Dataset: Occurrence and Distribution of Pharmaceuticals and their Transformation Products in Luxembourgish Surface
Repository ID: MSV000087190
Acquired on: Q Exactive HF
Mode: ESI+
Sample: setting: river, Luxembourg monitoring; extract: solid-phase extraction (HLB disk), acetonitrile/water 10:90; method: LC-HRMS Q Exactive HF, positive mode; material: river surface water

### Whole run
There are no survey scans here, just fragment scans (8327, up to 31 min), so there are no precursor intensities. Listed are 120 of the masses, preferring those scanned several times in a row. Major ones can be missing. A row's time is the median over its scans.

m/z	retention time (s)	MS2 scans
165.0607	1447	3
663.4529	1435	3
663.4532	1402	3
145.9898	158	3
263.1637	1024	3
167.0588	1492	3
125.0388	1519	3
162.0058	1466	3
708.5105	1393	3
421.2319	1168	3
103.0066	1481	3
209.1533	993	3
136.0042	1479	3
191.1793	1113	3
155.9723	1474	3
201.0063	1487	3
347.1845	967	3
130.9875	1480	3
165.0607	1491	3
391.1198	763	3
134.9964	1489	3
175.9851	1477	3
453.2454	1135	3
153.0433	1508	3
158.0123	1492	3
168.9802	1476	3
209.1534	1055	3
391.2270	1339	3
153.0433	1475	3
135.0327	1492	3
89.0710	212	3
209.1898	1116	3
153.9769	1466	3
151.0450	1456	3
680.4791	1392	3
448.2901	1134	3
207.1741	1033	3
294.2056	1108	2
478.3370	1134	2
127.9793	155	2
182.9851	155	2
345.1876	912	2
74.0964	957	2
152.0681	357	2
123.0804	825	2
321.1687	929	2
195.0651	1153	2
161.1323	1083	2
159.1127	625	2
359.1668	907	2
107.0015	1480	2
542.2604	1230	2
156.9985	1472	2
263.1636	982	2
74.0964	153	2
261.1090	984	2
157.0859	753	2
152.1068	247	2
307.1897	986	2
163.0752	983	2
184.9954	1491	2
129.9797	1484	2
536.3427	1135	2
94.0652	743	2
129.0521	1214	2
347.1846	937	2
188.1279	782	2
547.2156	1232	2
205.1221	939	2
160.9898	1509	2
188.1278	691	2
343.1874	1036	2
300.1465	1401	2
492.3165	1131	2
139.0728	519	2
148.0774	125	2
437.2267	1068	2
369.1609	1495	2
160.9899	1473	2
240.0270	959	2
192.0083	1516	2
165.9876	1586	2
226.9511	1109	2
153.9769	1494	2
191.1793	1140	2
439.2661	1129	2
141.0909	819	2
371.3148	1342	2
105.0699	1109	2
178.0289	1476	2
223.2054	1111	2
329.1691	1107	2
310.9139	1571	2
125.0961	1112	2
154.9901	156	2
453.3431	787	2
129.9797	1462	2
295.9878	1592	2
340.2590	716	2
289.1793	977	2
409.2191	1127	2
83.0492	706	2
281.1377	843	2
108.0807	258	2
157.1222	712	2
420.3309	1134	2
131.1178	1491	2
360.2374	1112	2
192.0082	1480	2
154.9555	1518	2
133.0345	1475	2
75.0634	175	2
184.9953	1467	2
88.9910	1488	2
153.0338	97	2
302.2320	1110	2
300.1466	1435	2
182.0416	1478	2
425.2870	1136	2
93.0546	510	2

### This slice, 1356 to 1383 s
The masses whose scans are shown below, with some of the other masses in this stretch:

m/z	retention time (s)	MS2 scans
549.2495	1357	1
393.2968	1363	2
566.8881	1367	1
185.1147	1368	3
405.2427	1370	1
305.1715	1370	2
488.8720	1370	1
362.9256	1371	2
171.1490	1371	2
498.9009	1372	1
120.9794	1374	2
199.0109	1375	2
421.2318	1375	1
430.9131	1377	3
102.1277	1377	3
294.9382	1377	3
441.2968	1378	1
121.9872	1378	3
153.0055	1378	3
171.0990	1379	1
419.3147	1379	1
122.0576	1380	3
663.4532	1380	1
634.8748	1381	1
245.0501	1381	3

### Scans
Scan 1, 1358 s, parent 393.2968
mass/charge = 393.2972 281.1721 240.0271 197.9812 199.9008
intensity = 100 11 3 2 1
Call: Ion formula probably C22H42NaO4+. Estimated probability 0.54.
Ranked candidates for C22H42O4 [M+Na]+: Di(2-ethylhexyl) adipate, CCCCC(CC)COC(=O)CCCCC(=O)OCC(CC)CCCC 36%; Dioctyl adipate, CCCCCCCCOC(=O)CCCCC(=O)OCCCCCCCC 4%; something else 60%
Annotated peaks: m/z 393.2972 precursor; m/z 281.1721 C14H26NaO4+

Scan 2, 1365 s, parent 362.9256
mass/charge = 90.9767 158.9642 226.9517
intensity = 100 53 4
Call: Reads as salt cluster ion. Estimated probability 0.94.

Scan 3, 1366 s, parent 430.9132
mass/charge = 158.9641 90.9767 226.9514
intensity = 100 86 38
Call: Reads as salt cluster ion. Estimated probability 0.84.

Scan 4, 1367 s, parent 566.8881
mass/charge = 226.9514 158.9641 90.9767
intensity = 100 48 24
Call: Reads as salt cluster ion. Estimated probability 0.80.

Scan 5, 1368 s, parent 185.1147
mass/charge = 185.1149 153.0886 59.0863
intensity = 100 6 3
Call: Ion formula probably C8H18NaO3+. This scan alone may not settle the call. Estimated probability 0.75.
Ranked candidates for C8H18O3 [M+Na]+: Diethylene glycol diethyl ether, CCOCCOCCOCC 21%; something else 79%
Annotated peaks: m/z 185.1149 precursor; m/z 153.0886 C7H14NaO2+ loss of CH4O; m/z 59.0863 C4H11+

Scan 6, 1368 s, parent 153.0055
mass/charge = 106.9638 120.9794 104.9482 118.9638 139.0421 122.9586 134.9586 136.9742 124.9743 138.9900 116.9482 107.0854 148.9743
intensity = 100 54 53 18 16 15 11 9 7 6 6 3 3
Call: Reads as inorganic or metal-containing ion. Estimated probability 0.80.

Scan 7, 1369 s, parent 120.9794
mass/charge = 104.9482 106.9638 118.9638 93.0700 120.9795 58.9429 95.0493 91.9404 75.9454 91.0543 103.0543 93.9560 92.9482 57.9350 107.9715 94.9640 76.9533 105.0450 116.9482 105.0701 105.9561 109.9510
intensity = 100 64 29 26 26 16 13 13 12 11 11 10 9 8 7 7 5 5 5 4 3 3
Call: Reads as inorganic or metal-containing ion. Estimated probability 0.80.

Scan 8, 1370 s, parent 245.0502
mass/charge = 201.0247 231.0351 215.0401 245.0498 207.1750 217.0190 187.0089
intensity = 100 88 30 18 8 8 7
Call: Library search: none. Candidate ion formulas, none certain: C10H14ClN2OS+, score 0.16. Neutral losses: CH2O to 215.0401.

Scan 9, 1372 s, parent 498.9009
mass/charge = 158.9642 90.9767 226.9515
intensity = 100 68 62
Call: Reads as salt cluster ion. Estimated probability 0.96.

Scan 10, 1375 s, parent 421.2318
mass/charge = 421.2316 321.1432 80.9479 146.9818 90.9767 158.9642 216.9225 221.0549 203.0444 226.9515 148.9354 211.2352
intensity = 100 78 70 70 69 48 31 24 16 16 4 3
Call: Tentatively Tri(butoxyethyl)phosphate, CCCCOCCOP(=O)(OCCOCCCC)OCCOCCCC (C18H39O7P, [M+Na]+).

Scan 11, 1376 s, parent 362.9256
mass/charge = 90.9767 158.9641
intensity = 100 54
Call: Reads as salt cluster ion. Estimated probability 0.94.

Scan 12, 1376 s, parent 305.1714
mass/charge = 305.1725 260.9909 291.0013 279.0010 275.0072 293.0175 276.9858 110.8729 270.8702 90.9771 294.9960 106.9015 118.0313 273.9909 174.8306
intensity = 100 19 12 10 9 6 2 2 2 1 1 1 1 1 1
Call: Ion formula probably C16H26NaO4+. May be an in-source fragment.

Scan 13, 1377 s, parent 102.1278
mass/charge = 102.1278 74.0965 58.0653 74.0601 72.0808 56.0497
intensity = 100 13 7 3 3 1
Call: [M+H]+ of C6H15N, probably Triethylamine, CCN(CC)CC. Estimated probability 0.77. Class: Organonitrogen compounds.
Ranked candidates for C6H15N [M+H]+: Triethylamine, CCN(CC)CC 77%; something else 23%
Annotated peaks: m/z 102.1278 precursor; m/z 74.0965 C4H12N+ loss of C2H4; m/z 72.0808 C4H10N+ loss of C2H6; m/z 58.0653 C3H8N+ loss of C3H8

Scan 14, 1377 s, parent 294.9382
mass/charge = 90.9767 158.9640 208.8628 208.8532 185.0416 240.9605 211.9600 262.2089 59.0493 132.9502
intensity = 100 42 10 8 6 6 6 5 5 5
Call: Reads as salt cluster ion. Estimated probability 0.65.

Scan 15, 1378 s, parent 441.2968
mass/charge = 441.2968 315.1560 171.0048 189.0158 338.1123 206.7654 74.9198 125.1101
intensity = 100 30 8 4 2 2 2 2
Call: Tentatively Diisononyl phthalate, CC(C)CCCCCCOC(=O)c1ccccc1C(=O)OCCCCCCC(C)C or a related isomer (C26H42O4, [M+Na]+). Estimated probability 0.63. Class: Benzene and substituted derivatives.
Annotated peaks: m/z 441.2968 precursor; m/z 315.1560 C17H24NaO4+; m/z 189.0158 C8H6NaO4+

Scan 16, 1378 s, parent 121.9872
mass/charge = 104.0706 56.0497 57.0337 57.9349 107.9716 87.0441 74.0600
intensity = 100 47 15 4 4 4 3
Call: Reads as inorganic or metal-containing ion. This scan alone may not settle the call. Estimated probability 0.78.

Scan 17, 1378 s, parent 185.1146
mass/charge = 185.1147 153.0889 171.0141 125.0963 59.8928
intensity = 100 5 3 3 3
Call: Ion formula probably C8H18NaO3+. Estimated probability 0.54.
Annotated peaks: m/z 185.1147 precursor; m/z 153.0889 C7H14NaO2+ loss of CH4O; m/z 125.0963 C8H13O+

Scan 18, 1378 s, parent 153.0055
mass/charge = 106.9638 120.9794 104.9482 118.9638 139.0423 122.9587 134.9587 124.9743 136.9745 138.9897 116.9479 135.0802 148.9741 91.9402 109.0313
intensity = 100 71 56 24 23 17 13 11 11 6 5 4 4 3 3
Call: Reads as inorganic or metal-containing ion. Estimated probability 0.80.

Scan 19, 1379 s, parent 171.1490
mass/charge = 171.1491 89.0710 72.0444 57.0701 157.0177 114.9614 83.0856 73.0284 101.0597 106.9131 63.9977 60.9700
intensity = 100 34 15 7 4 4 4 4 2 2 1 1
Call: [M+H]+ of C9H18N2O, probably 3-Cyclohexyl-1,1-dimethylurea, CN(C)C(=O)NC1CCCCC1. Estimated probability 0.73.
Ranked candidates for C9H18N2O [M+H]+: 3-Cyclohexyl-1,1-dimethylurea, CN(C)C(=O)NC1CCCCC1 73%; something else 27%
Annotated peaks: m/z 171.1491 precursor; m/z 89.0710 C3H9N2O+ loss of C6H10; m/z 83.0856 C6H11+ loss of C3H8N2O; m/z 72.0444 C3H6NO+ loss of C6H13N; m/z 57.0701 C4H9+

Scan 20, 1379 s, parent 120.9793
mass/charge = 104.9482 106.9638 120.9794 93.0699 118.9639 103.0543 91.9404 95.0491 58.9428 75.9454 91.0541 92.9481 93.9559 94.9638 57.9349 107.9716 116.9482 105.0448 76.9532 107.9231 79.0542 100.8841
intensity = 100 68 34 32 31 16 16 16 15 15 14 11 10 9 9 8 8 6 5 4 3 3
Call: Reads as inorganic or metal-containing ion. Estimated probability 0.80.

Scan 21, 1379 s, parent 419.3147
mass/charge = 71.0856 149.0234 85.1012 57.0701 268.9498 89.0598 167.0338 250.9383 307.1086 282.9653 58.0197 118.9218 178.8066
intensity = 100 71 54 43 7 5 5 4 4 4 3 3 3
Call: Appears at about the same time as scan 15, and together they fit one molecule, C26H42O4, as [M+Na]+ there and [M+H]+ here. Going by this scan only: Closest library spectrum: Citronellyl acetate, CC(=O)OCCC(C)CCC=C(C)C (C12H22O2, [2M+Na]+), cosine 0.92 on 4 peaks; too weak to name it. Candidate ion formulas, none certain: C26H43O4+, score 0.47. Low-mass fragments fit 89.0598 C4H9O2+, 85.1012 C6H13+, 71.0856 C5H11+, 57.0701 C4H9+.

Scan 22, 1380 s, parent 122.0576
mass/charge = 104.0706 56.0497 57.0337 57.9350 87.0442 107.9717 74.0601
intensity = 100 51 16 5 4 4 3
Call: Ion formula probably C7H8NO+.

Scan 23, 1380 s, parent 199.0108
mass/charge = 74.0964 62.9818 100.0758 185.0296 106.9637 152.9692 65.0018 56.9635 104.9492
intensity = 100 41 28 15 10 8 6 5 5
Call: Reads as inorganic or metal-containing ion. Estimated probability 0.80.

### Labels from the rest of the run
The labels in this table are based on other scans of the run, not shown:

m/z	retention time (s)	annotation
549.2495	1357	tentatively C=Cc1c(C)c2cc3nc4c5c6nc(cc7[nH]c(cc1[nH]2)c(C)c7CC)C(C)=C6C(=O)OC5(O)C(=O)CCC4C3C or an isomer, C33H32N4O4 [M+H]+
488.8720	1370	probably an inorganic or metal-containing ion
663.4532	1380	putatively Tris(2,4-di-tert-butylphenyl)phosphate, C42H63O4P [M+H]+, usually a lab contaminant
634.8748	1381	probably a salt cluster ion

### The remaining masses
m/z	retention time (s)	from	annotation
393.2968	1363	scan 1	tentatively C22H42NaO4+
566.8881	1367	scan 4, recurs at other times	probably a salt cluster ion (perhaps background, or a peak's tail)
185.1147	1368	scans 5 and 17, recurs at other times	tentatively C8H18NaO3+ (perhaps background, or a peak's tail)
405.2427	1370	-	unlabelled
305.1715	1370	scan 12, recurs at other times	tentatively C16H26NaO4+ (perhaps background, or a peak's tail)
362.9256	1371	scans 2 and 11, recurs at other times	probably a salt cluster ion (perhaps background, or a peak's tail)
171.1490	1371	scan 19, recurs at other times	likely 3-Cyclohexyl-1,1-dimethylurea, C9H18N2O [M+H]+ (perhaps background, or a peak's tail)
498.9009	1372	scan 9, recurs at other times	probably a salt cluster ion (perhaps background, or a peak's tail)
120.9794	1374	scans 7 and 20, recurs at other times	probably an inorganic or metal-containing ion (perhaps background, or a peak's tail)
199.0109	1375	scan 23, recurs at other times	probably an inorganic or metal-containing ion (perhaps background, or a peak's tail)
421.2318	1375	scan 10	tentatively Tri(butoxyethyl)phosphate, C18H39O7P [M+Na]+, usually a lab contaminant
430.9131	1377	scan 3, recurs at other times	probably a salt cluster ion (perhaps background, or a peak's tail)
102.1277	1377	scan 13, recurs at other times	likely Triethylamine, C6H15N [M+H]+, usually a lab contaminant (perhaps background, or a peak's tail)
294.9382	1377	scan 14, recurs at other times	probably a salt cluster ion (perhaps background, or a peak's tail)
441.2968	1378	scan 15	tentatively Diisononyl phthalate or an isomer, C26H42O4 [M+Na]+, usually a lab contaminant
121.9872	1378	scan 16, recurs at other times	probably an inorganic or metal-containing ion (perhaps background, or a peak's tail)
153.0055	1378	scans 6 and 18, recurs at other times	probably an inorganic or metal-containing ion (perhaps background, or a peak's tail)
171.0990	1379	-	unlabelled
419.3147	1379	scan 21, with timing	probably [M+H]+ of the molecule that gives 441.2968 (tentatively Diisononyl phthalate or an isomer), usually a lab contaminant
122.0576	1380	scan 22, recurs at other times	tentatively C7H8NO+ (perhaps background, or a peak's tail)
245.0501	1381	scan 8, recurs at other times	unlabelled (perhaps background, or a peak's tail)

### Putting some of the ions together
- At 1378 s, 2 masses probably come from one molecule, tentatively Diisononyl phthalate or an isomer (C26H42O4), usually a lab contaminant: 441.2968 [M+Na]+ and 419.3147 [M+H]+.